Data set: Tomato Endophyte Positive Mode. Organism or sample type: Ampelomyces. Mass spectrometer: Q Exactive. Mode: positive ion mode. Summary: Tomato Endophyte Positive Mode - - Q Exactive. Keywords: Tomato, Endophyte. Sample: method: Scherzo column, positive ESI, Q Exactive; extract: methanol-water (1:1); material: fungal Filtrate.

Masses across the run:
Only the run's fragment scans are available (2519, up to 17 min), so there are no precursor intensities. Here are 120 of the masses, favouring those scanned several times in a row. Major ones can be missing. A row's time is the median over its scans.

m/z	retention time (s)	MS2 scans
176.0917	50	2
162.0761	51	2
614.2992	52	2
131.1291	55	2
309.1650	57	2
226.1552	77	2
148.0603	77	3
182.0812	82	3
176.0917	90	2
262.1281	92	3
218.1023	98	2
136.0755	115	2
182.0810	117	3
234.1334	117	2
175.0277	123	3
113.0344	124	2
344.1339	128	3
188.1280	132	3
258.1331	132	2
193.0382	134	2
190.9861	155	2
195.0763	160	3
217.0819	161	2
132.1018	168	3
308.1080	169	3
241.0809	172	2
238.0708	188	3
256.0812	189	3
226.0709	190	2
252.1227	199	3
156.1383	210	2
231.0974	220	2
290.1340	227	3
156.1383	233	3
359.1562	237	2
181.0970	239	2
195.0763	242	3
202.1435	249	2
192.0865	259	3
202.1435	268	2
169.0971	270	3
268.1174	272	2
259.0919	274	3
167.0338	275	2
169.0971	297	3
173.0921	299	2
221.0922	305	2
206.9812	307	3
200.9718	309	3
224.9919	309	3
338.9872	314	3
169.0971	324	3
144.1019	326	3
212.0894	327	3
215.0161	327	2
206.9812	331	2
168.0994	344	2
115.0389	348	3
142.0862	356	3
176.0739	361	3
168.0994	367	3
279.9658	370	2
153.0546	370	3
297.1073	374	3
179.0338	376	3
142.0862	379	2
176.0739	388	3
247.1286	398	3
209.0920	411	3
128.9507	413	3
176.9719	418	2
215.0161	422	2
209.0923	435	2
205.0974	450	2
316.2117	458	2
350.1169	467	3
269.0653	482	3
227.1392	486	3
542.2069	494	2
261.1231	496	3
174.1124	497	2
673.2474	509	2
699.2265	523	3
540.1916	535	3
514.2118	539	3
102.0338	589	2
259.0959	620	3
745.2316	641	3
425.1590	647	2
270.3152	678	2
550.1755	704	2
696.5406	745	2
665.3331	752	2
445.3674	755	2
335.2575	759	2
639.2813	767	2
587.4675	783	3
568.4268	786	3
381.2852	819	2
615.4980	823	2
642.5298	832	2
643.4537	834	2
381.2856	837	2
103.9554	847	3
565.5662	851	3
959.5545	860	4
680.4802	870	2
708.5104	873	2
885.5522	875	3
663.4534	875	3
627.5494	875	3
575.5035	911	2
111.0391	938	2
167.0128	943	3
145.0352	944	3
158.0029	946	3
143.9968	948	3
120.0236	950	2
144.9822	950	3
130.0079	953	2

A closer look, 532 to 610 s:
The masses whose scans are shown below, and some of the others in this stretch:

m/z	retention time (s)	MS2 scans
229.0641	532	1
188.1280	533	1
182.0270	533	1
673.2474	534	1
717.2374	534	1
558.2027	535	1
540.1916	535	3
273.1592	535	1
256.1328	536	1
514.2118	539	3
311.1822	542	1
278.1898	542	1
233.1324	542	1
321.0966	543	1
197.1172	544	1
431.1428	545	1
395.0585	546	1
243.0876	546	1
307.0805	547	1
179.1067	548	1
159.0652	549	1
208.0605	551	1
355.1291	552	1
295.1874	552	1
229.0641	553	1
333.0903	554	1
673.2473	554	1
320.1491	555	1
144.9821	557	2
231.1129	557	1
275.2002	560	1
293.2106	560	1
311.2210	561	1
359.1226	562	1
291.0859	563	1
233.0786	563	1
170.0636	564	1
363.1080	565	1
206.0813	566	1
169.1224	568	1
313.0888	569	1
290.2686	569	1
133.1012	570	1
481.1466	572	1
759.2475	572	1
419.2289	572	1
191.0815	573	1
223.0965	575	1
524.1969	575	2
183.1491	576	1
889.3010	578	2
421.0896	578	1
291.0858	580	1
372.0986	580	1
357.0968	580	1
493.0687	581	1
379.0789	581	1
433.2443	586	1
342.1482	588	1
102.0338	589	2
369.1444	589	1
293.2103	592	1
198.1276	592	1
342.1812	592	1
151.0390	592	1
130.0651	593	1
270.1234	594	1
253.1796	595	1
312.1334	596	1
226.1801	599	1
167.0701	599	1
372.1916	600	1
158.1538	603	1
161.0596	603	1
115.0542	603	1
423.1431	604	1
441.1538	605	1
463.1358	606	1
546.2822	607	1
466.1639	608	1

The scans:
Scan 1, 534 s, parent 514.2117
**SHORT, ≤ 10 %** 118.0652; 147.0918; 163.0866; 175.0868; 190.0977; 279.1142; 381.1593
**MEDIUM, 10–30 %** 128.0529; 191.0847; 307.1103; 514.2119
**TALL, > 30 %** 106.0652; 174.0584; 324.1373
Ion C25H32N5O5S+, likely [M+H]+ of C25H31N5O5S; structure open.
Chance of each structure for C25H31N5O5S [M+H]+:
CC1(C)SC(CNC(=O)C(NC(=O)CNC(=O)C(N)c2ccccc2)c2ccccc2)NC1C(=O)O (in silico) (0.11)
none of these (0.89)
Assigned peaks:
514.2119: precursor
381.1593: C17H25N4O4S+
307.1103: C15H19N2O3S+
190.0977: C10H12N3O+
175.0868: C10H11N2O+
174.0584: C7H12NO2S+
163.0866: C9H11N2O+
147.0918: C9H11N2+
128.0529: C6H10NS+
118.0652: C8H8N+
106.0652: C7H8N+

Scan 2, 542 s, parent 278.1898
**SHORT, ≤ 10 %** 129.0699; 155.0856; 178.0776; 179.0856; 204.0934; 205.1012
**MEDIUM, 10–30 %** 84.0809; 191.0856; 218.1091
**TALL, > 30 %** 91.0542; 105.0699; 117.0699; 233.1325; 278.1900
Amitriptyline, C20H23N, [M+H]+, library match (level 2). SMILES CN(C)CCC=C1c2ccccc2CCc2ccccc21. Belongs to Dibenzocycloheptenes.
Assigned peaks:
278.1900: precursor
233.1325: C18H17+
218.1091: C17H14+•
205.1012: C16H13+ (piece *C=C1c2ccccc2CCc2ccccc21)
191.0856: C15H11+
179.0856: C14H11+
178.0776: C14H10+•
155.0856: C12H11+
129.0699: C10H9+
117.0699: C9H9+
105.0699: C8H9+
91.0542: C7H7+ benzyl/tropylium
84.0809: C5H10N+

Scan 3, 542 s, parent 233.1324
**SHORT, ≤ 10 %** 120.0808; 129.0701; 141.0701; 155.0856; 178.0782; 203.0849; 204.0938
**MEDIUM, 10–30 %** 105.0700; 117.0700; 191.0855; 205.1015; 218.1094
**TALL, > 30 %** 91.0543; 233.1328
Precursor ion composition C18H17+; no structure assigned.
Assigned peaks:
233.1328: precursor
218.1094: C17H14+•
205.1015: C16H13+
204.0938: C16H12+•
203.0849: C16H11+
191.0855: C15H11+
178.0782: C14H10+•
155.0856: C12H11+
141.0701: C11H9+
129.0701: C10H9+
117.0700: C9H9+
105.0700: C8H9+
91.0543: C7H7+

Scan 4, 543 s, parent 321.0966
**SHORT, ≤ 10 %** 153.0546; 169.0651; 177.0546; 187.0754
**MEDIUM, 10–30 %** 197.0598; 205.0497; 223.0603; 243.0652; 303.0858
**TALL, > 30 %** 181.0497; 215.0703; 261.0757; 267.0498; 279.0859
[M+H]+ of C16H16O7; best candidate, uncertain: Epicoccalone, CC(=O)C(C)C(=O)c1cc2c(CO)c(C)c(O)c(O)c2oc1=O.
Chance of each structure for C16H16O7 [M+H]+:
Epicoccalone, CC(=O)C(C)C(=O)c1cc2c(CO)c(C)c(O)c(O)c2oc1=O (0.68)
CC(=O)Oc1cc(O)c2c(c1)OC1C(C2)OC2(C)OC(=O)CC12 (0.05)
none of these (0.27)
Assigned peaks:
303.0858: C16H15O6+
279.0859: C14H15O6+
267.0498: C12H11O7+
261.0757: C14H13O5+
243.0652: C14H11O4+
223.0603: C11H11O5+
215.0703: C13H11O3+
205.0497: C11H9O4+
197.0598: C13H9O2+
187.0754: C12H11O2+
181.0497: C9H9O4+
177.0546: C10H9O3+
169.0651: C12H9O+
153.0546: C8H9O3+

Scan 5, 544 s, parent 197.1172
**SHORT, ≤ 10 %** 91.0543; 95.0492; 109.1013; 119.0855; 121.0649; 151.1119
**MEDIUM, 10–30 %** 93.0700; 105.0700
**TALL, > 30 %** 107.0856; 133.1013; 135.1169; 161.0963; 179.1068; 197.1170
[M+H]+, C11H16O3, CC1(C)CC(O)CC2(C)OC(=O)C=C12, Loliolide [level 2] A positional isomer or stereoisomer could give the same spectrum. Belongs to Benzofurans.
Assigned peaks:
197.1170: precursor
179.1068: C11H15O2+
161.0963: C11H13O+
151.1119: C10H15O+
135.1169: C10H15+
133.1013: C10H13+
121.0649: C8H9O+
119.0855: C9H11+
109.1013: C8H13+
107.0856: C8H11+
105.0700: C8H9+
95.0492: C6H7O+
93.0700: C7H9+
91.0543: C7H7+

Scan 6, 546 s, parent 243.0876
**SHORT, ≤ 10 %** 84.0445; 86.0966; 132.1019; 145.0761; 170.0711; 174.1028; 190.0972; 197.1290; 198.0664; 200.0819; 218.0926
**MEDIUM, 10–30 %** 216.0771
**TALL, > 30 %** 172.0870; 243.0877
C12H10N4O2, seen as [M+H]+. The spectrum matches lumichrome, Cc1cc2nc3[nH]c(=O)[nH]c(=O)c3nc2cc1C (MSI level 2).
Assigned peaks:
243.0877: precursor
216.0771: C11H10N3O2+
200.0819: C11H10N3O+
198.0664: C11H8N3O+
172.0870: C10H10N3+
170.0711: C10H8N3+
145.0761: C9H9N2+

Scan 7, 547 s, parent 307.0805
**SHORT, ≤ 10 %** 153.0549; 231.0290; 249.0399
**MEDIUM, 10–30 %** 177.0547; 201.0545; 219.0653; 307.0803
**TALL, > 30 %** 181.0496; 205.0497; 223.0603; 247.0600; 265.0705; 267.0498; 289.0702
Ion formula probably C15H15O7+.
Chance of each structure for C15H14O7 [M+H]+:
COC1CC(c2c(O)cc3cc(C)oc(=O)c3c2O)OC1=O (0.33)
none of these (0.67)
Assigned peaks:
307.0803: precursor
289.0702: C15H13O6+
267.0498: C12H11O7+
265.0705: C13H13O6+
249.0399: C12H9O6+
247.0600: C13H11O5+
231.0290: C12H7O5+
223.0603: C11H11O5+
219.0653: C12H11O4+
205.0497: C11H9O4+
201.0545: C12H9O3+
181.0496: C9H9O4+
177.0547: C10H9O3+
153.0549: C8H9O3+

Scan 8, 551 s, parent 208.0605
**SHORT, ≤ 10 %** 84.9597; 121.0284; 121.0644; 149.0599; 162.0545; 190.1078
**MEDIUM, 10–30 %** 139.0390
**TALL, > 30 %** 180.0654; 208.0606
Composition C10H10NO4+; not identified further.
Assigned peaks:
208.0606: precursor
180.0654: C9H10NO3+
139.0390: C7H7O3+
121.0284: C7H5O2+

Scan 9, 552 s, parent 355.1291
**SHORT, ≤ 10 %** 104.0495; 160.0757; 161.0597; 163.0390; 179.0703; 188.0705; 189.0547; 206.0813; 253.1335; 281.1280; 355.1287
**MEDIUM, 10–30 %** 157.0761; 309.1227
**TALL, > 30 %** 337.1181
Ion C19H19N2O5+, likely [M+H]+ of C19H18N2O5; structure open.
Assigned peaks:
355.1287: precursor
337.1181: C19H17N2O4+
309.1227: C18H17N2O3+
189.0547: C11H9O3+
179.0703: C10H11O3+
161.0597: C10H9O2+
157.0761: C10H9N2+
104.0495: C7H6N+

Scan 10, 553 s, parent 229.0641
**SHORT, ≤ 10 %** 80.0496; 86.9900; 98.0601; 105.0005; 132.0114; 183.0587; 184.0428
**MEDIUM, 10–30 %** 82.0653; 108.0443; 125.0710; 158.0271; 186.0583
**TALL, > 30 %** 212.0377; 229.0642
Composition C9H13N2O3S+; not identified further. Class: Carboxylic acids and derivatives.
Assigned peaks:
229.0642: precursor
212.0377: C9H10NO3S+
186.0583: C8H12NO2S+
158.0271: C6H8NO2S+
125.0710: C6H9N2O+
108.0443: C6H6NO+
82.0653: C5H8N+

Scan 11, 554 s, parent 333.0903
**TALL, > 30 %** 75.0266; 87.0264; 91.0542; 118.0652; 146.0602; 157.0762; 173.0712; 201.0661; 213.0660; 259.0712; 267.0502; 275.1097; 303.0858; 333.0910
Ion formula probably C16H17N2O4S+.
Assigned peaks:
333.0910: precursor
259.0712: C13H11N2O4+
213.0660: C12H9N2O2+
201.0661: C11H9N2O2+
173.0712: C10H9N2O+
157.0762: C10H9N2+
146.0602: C9H8NO+
118.0652: C8H8N+
91.0542: C7H7+
87.0264: C4H7S+
75.0266: C3H7S+

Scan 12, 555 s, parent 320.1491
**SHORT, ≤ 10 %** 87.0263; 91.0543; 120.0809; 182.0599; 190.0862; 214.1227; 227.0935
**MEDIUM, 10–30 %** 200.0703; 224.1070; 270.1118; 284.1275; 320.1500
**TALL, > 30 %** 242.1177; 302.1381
Ion C17H22NO5+, likely [M+H]+ of C17H21NO5; structure open.
Assigned peaks:
320.1500: precursor
302.1381: C17H20NO4+
284.1275: C17H18NO3+
270.1118: C16H16NO3+
242.1177: C15H16NO2+
224.1070: C15H14NO+
214.1227: C14H16NO+
200.0703: C12H10NO2+
190.0862: C11H12NO2+
120.0809: C8H10N+
91.0543: C7H7+

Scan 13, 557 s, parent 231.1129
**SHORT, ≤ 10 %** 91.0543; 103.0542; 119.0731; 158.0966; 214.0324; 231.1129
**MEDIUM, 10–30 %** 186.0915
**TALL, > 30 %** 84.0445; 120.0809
Composition C13H15N2O2+; not identified further.
Assigned peaks:
231.1129: precursor
186.0915: C12H12NO+
120.0809: C8H10N+
84.0445: C4H6NO+

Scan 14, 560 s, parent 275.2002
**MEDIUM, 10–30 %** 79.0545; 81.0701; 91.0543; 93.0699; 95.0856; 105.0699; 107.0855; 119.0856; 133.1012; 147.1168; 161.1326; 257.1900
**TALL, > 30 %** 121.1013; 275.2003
Composition C18H27O2+; not identified further. Class: Fatty Acyls.
Assigned peaks:
275.2003: precursor
257.1900: C18H25O+
161.1326: C12H17+
147.1168: C11H15+
133.1012: C10H13+
121.1013: C9H13+
119.0856: C9H11+
107.0855: C8H11+
105.0699: C8H9+
95.0856: C7H11+
93.0699: C7H9+
91.0543: C7H7+
81.0701: C6H9+
79.0545: C6H7+

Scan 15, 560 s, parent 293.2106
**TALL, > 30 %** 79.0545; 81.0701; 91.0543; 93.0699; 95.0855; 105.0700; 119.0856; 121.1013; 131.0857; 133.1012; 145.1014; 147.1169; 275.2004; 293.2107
Composition C18H29O3+; not identified further.
Assigned peaks:
293.2107: precursor
275.2004: C18H27O2+
147.1169: C11H15+
145.1014: C11H13+
133.1012: C10H13+
131.0857: C10H11+
121.1013: C9H13+
119.0856: C9H11+
105.0700: C8H9+
95.0855: C7H11+
93.0699: C7H9+
91.0543: C7H7+
81.0701: C6H9+
79.0545: C6H7+

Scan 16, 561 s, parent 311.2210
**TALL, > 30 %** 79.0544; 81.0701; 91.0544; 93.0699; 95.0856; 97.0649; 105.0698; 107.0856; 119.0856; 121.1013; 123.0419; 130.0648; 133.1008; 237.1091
Composition C18H31O4+; not identified further.
Assigned peaks:
133.1008: C10H13+
121.1013: C9H13+
119.0856: C9H11+
107.0856: C8H11+
105.0698: C8H9+
97.0649: C6H9O+
95.0856: C7H11+
93.0699: C7H9+
91.0544: C7H7+
81.0701: C6H9+
79.0544: C6H7+

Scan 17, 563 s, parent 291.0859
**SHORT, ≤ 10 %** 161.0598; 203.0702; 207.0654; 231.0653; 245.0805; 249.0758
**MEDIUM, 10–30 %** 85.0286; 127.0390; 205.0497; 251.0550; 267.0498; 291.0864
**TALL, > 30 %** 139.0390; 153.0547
Ion C15H15O6+, likely [M+H]+ of C15H14O6; structure open.
Assigned peaks:
291.0864: precursor
251.0550: C12H11O6+
249.0758: C13H13O5+
245.0805: C14H13O4+
231.0653: C13H11O4+
207.0654: C11H11O4+
205.0497: C11H9O4+
203.0702: C12H11O3+
161.0598: C10H9O2+
153.0547: C8H9O3+
139.0390: C7H7O3+
127.0390: C6H7O3+
85.0286: C4H5O2+

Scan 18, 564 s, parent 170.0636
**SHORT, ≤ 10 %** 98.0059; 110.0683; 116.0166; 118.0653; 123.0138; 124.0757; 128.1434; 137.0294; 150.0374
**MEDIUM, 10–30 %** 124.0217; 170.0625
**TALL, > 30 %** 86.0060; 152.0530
Ion C8H12NOS+, likely [M+H]+ of C8H11NOS; structure open.
Chance of each structure for C8H11NOS [M+H]+:
2-cyclopropyl-1-(1,3-thiazol-2-yl)ethanol, OC(CC1CC1)c1nccs1 (0.06)
OC1(c2nccs2)CCCC1 (in silico) (0.04)
none of these (0.90)
Assigned peaks:
170.0625: precursor
152.0530: C8H10NS+
124.0217: C6H6NS+
116.0166: C4H6NOS+
98.0059: C4H4NS+
86.0060: C3H4NS+

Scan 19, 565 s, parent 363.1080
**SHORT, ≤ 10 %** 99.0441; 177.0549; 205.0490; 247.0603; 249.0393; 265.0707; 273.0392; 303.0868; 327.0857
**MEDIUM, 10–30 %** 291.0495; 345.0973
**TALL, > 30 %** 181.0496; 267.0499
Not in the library, but it fragments like 6,8-dihydroxy-7-[(2R,4R)-4-methoxy-5-oxooxolan-2-yl]-3-methylisochromen-1-one (COC1CC(c2c(O)cc3cc(C)oc(=O)c3c2O)OC1=O) offset by +56.0262 = +C3H4O. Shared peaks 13, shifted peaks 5. Likely C18H18O8, observed as [M+H]+. Treat the relationship as a lead only.
Assigned peaks:
345.0973: C18H17O7+
327.0857: C18H15O6+
303.0868: C16H15O6+
267.0499: C12H11O7+
265.0707: C13H13O6+
249.0393: C12H9O6+
247.0603: C13H11O5+
205.0490: C11H9O4+
181.0496: C9H9O4+
177.0549: C10H9O3+

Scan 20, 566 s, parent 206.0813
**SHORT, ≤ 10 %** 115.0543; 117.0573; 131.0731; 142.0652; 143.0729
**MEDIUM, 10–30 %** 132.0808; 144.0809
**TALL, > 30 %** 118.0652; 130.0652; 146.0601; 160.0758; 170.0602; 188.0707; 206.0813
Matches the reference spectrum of Indolelactic acid. Formula C11H11NO3, ion [M+H]+, structure O=C(O)C(O)Cc1c[nH]c2ccccc12. Stereochemistry is not determined. Belongs to Indoles and derivatives.
Assigned peaks:
206.0813: precursor
188.0707: C11H10NO2+
170.0602: C11H8NO+
160.0758: C10H10NO+
146.0601: C9H8NO+
144.0809: C10H10N+
142.0652: C10H8N+
132.0808: C9H10N+ (piece *Cc1c[nH]c2ccccc12)
130.0652: C9H8N+ indolylmethyl (quinolinium)
118.0652: C8H8N+ (piece *c1c[nH]c2ccccc12)
115.0543: C9H7+

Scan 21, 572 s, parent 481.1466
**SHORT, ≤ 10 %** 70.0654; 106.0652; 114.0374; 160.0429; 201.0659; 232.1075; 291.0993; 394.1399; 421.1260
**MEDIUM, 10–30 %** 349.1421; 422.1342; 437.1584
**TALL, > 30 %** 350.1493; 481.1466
Neutral losses: C2H4O2 to 421.1260. Fragments with one fitting formula: 106.0652 C7H8N+. No confident formula. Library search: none.

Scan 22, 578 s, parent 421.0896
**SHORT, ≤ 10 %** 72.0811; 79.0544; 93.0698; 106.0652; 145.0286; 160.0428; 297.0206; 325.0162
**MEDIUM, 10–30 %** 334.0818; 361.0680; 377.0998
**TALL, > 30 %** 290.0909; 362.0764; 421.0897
Ion C21H18NaO8+, likely [M+Na]+ of C21H18O8; structure open.
Assigned peaks:
421.0897: precursor
377.0998: C20H18NaO6+
362.0764: C19H15NaO6+•
361.0680: C19H14NaO6+
334.0818: C18H15NaO5+•
290.0909: C17H15NaO3+•
145.0286: C9H5O2+
93.0698: C7H9+
79.0544: C6H7+

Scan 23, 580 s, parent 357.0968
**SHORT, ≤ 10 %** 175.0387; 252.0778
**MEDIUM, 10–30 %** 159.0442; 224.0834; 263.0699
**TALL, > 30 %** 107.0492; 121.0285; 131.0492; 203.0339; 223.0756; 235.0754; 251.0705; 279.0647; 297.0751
[M+H]+ of C19H16O7; best candidate, uncertain: Butyrolactone II, COC(=O)C1(Cc2ccc(O)cc2)OC(=O)C(O)=C1c1ccc(O)cc1.
Chance of each structure for C19H16O7 [M+H]+:
Butyrolactone II, COC(=O)C1(Cc2ccc(O)cc2)OC(=O)C(O)=C1c1ccc(O)cc1 (0.57)
tylopilusin D, COC(=O)C1(O)C(c2ccc(O)cc2)=C(O)C(=O)C1c1ccc(O)cc1 (0.06)
none of these (0.37)
Assigned peaks:
297.0751: C17H13O5+
279.0647: C17H11O4+
263.0699: C17H11O3+
251.0705: C16H11O3+
235.0754: C16H11O2+
224.0834: C15H12O2+•
223.0756: C15H11O2+
203.0339: C11H7O4+
175.0387: C10H7O3+
159.0442: C10H7O2+
131.0492: C9H7O+
121.0285: C7H5O2+
107.0492: C7H7O+

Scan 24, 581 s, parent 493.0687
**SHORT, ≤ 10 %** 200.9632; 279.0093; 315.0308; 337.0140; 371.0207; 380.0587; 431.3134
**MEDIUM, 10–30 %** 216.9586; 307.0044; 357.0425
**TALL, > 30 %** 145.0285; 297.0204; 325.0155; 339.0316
Candidate ion formulas, none certain: C16H21N4O10S2+, score 0.08. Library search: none.

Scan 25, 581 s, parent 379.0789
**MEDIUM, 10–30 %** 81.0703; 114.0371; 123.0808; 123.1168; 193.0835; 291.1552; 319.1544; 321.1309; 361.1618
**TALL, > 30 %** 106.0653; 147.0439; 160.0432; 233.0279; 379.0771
Elutes with scan 23, and the two masses fit one molecule, C19H16O7, as [M+H]+ there and [M+Na]+ here. That would make the ion C19H16NaO7+.

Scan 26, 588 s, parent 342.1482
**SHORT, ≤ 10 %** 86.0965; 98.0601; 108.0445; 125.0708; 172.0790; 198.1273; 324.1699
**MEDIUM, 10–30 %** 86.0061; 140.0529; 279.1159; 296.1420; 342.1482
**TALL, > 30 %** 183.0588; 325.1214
Ion C15H24N3O4S+, likely [M+H]+ of C15H23N3O4S; structure open. Class: Carboxylic acids and derivatives.
Assigned peaks:
342.1482: precursor
325.1214: C15H21N2O4S+
296.1420: C14H22N3O2S+
279.1159: C14H19N2O2S+
198.1273: C14H16N+
183.0588: C8H11N2OS+
140.0529: C7H10NS+
108.0445: C6H6NO+
98.0601: C5H8NO+
86.0965: C5H12N+
86.0061: C3H4NS+

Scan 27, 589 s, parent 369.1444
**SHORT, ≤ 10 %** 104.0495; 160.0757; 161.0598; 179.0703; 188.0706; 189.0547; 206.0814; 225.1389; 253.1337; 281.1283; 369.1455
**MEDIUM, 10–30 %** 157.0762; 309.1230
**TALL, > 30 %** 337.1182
Ion C20H21N2O5+, likely [M+H]+ of C20H20N2O5; structure open.
Assigned peaks:
369.1455: precursor
337.1182: C19H17N2O4+
309.1230: C18H17N2O3+
189.0547: C11H9O3+
179.0703: C10H11O3+
161.0598: C10H9O2+
157.0762: C10H9N2+
104.0495: C7H6N+

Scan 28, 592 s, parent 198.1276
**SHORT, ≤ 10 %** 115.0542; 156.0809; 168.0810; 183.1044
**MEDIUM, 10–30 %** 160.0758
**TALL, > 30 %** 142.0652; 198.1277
Composition C14H16N+; not identified further.
Assigned peaks:
198.1277: precursor
156.0809: C11H10N+
142.0652: C10H8N+

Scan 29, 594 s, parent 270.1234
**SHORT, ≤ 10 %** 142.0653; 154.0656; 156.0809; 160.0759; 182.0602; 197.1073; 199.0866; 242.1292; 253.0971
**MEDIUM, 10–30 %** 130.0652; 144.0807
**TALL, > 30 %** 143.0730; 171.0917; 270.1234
Ion C15H16N3O2+, likely [M+H]+ of C15H15N3O2; structure open.
Chance of each structure for C15H15N3O2 [M+H]+:
CC1NC(=O)C2Cc3c([nH]c4ccccc34)CN2C1=O (0.43)
none of these (0.57)
Assigned peaks:
270.1234: precursor
242.1292: C14H16N3O+
199.0866: C12H11N2O+
197.1073: C13H13N2+
171.0917: C11H11N2+
160.0759: C10H10NO+
156.0809: C11H10N+
144.0807: C10H10N+
143.0730: C10H9N+•
142.0653: C10H8N+
130.0652: C9H8N+

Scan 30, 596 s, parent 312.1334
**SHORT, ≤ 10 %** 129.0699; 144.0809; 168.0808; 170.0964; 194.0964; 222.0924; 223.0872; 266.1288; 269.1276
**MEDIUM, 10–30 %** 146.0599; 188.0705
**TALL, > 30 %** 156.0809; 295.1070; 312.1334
Composition C17H18N3O3+; not identified further.
Assigned peaks:
312.1334: precursor
295.1070: C17H15N2O3+
269.1276: C16H17N2O2+
266.1288: C16H16N3O+
223.0872: C14H11N2O+
194.0964: C14H12N+
188.0705: C11H10NO2+
170.0964: C12H12N+
168.0808: C12H10N+
156.0809: C11H10N+
146.0599: C9H8NO+
144.0809: C10H10N+
129.0699: C10H9+

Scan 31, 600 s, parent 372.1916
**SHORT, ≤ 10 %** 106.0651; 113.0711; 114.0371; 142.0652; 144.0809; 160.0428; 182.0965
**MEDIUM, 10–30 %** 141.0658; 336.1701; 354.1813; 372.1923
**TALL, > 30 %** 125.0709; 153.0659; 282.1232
Ion C20H26N3O4+, likely [M+H]+ of C20H25N3O4; structure open. Class: Indoles and derivatives.
Chance of each structure for C20H25N3O4 [M+H]+:
COc1nc(C)c(=O)[nH]c1Cc1c[nH]c2c(CC(O)C(C)(C)O)cccc12 (in silico) (0.14)
none of these (0.86)
Assigned peaks:
372.1923: precursor
354.1813: C20H24N3O3+
336.1701: C20H22N3O2+
282.1232: C16H16N3O2+
182.0965: C13H12N+
153.0659: C7H9N2O2+
144.0809: C10H10N+
142.0652: C10H8N+
141.0658: C6H9N2O2+
125.0709: C6H9N2O+

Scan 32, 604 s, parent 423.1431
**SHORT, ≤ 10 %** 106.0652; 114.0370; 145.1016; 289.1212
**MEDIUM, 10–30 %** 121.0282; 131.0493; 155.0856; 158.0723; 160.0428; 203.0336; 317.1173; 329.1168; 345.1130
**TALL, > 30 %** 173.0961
Composition C24H23O7+; not identified further.
Assigned peaks:
345.1130: C22H17O4+
329.1168: C22H17O3+
317.1173: C21H17O3+
203.0336: C11H7O4+
173.0961: C12H13O+
158.0723: C11H10O+•
155.0856: C12H11+
145.1016: C11H13+
131.0493: C9H7O+
121.0282: C7H5O2+

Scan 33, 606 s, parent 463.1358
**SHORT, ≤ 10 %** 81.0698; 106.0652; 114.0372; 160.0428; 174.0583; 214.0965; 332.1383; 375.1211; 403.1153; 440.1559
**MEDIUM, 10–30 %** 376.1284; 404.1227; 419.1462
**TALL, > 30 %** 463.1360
Ion C24H24NaO8+, likely [M+Na]+ of C24H24O8; structure open.
Chance of each structure for C24H24O8 [M+Na]+:
Butyrolactone III, COC(=O)C1(Cc2ccc(O)c(CC3OC3(C)C)c2)OC(=O)C(O)=C1c1ccc(O)cc1 (0.07)
Butyrolactone V, COC(=O)C1(Cc2ccc3c(c2)CC(O)C(C)(C)O3)OC(=O)C(O)=C1c1ccc(O)cc1 (0.06)
COC(=O)C1(Cc2ccc3c(c2)OC(C(C)(C)O)C3)OC(=O)C(O)=C1c1ccc(O)cc1 (0.04)
none of these (0.83)
Assigned peaks:
463.1360: precursor
419.1462: C23H24NaO6+
404.1227: C22H21NaO6+•
403.1153: C22H20NaO6+
376.1284: C21H21NaO5+•
375.1211: C21H20NaO5+
332.1383: C20H21NaO3+•
81.0698: C6H9+

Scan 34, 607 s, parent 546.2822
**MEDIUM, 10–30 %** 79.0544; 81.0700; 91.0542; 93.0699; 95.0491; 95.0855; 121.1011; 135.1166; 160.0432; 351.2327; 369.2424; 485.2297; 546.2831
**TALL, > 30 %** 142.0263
Ion C26H45NO9P+, likely [M+H]+ of C26H44NO9P; structure open. Class: Organic phosphoric acids and derivatives.
Assigned peaks:
546.2831: precursor
485.2297: C24H38O8P+
369.2424: C24H33O3+
351.2327: C24H31O2+
142.0263: C2H9NO4P+
135.1166: C10H15+
121.1011: C9H13+
95.0855: C7H11+
95.0491: C6H7O+
93.0699: C7H9+
91.0542: C7H7+
81.0700: C6H9+
79.0544: C6H7+

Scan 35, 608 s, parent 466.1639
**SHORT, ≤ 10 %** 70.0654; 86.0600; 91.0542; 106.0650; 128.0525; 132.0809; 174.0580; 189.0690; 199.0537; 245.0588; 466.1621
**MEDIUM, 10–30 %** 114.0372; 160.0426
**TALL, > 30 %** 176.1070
Candidate ion formulas, none certain: C21H28N3O7S+, score 0.73. The first would be C21H27N3O7S as [M+H]+. If C21H28N3O7S+: peaks explained: 176.1070 C11H14NO+, 160.0426 C6H10NO2S+, 114.0372 C5H8NS+, 106.0650 C7H8N+, 91.0542 C7H7+, 86.0600 C4H8NO+, 70.0654 C4H8N+. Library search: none.

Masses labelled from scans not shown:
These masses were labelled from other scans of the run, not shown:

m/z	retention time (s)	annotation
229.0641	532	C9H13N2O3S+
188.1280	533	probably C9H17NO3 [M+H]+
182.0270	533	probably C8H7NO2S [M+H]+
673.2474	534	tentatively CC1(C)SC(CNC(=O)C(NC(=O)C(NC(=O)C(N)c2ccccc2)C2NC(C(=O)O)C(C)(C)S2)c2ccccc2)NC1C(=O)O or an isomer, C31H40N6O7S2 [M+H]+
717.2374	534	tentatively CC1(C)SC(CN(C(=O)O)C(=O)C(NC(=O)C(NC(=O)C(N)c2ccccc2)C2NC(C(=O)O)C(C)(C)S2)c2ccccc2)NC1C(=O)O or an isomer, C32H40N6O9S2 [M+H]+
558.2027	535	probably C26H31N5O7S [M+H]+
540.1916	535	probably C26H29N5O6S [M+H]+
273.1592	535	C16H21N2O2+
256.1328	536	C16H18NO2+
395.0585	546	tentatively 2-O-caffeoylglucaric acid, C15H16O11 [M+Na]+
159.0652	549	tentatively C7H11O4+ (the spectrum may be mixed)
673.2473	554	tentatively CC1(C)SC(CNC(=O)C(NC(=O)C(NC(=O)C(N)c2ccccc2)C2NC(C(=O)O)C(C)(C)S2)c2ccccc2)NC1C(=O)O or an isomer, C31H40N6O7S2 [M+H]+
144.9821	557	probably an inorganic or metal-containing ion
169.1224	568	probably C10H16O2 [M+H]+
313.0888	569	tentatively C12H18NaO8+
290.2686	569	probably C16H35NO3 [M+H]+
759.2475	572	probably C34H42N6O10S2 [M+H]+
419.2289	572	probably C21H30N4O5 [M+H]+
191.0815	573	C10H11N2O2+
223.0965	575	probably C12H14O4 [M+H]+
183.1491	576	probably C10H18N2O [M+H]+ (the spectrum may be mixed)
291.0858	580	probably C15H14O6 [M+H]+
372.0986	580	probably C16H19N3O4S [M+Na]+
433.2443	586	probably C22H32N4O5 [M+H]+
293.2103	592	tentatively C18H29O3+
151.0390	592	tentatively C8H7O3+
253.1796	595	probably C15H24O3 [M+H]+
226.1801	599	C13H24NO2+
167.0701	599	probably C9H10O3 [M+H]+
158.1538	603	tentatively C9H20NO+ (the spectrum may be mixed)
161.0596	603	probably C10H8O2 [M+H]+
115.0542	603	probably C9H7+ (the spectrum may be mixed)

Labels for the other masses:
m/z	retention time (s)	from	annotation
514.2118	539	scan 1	probably C25H31N5O5S [M+H]+
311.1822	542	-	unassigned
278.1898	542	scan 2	putatively Amitriptyline, C20H23N [M+H]+
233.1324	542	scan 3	C18H17+
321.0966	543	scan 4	tentatively Epicoccalone, C16H16O7 [M+H]+
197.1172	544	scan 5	putatively Loliolide, C11H16O3 [M+H]+
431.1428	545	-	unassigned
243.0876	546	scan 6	putatively lumichrome, C12H10N4O2 [M+H]+
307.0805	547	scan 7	tentatively C15H15O7+
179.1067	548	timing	probably [M+H-H2O]+ of the molecule that gives 197.1172 (putatively Loliolide)
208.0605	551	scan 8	C10H10NO4+
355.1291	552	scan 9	probably C19H18N2O5 [M+H]+
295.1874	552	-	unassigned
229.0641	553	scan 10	C9H13N2O3S+
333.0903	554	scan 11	tentatively C16H17N2O4S+
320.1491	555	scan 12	probably C17H21NO5 [M+H]+
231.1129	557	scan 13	C13H15N2O2+
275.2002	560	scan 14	C18H27O2+
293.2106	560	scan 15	C18H29O3+
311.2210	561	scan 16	C18H31O4+
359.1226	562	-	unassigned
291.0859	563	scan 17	probably C15H14O6 [M+H]+
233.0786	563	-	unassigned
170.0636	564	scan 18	probably C8H11NOS [M+H]+
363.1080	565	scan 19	probably C18H18O8 [M+H]+
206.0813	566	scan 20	putatively Indolelactic acid, C11H11NO3 [M+H]+
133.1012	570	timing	probably [M+H-2H2O]+ of the molecule that gives 169.1224 (C10H16O2)
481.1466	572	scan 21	unassigned
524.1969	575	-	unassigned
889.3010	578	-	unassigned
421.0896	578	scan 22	probably C21H18O8 [M+Na]+
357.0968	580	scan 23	tentatively Butyrolactone II, C19H16O7 [M+H]+
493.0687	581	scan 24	unassigned
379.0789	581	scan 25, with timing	probably [M+Na]+ of the molecule that gives 357.0968 (tentatively Butyrolactone II)
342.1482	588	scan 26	probably C15H23N3O4S [M+H]+
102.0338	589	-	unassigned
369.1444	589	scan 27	probably C20H20N2O5 [M+H]+
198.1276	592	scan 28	C14H16N+
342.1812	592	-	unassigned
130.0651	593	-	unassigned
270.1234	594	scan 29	probably C15H15N3O2 [M+H]+
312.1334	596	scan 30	C17H18N3O3+
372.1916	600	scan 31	probably C20H25N3O4 [M+H]+
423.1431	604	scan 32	C24H23O7+
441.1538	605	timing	probably [M+H]+ of the molecule that gives 463.1358 (C24H24O8)
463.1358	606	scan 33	probably C24H24O8 [M+Na]+
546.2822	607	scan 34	probably C26H44NO9P [M+H]+
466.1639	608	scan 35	unassigned

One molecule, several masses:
- At 544 s, 2 masses probably come from one molecule, putatively Loliolide (C11H16O3): 197.1172 [M+H]+ and 179.1067 [M+H-H2O]+.
- At 568 s, 2 masses probably come from one molecule, C10H16O2: 169.1224 [M+H]+ and 133.1012 [M+H-2H2O]+.
- At 580 s, 2 masses probably come from one molecule, tentatively Butyrolactone II (C19H16O7): 357.0968 [M+H]+ and 379.0789 [M+Na]+.
- At 606 s, 2 masses probably come from one molecule, C24H24O8: 463.1358 [M+Na]+ and 441.1538 [M+H]+.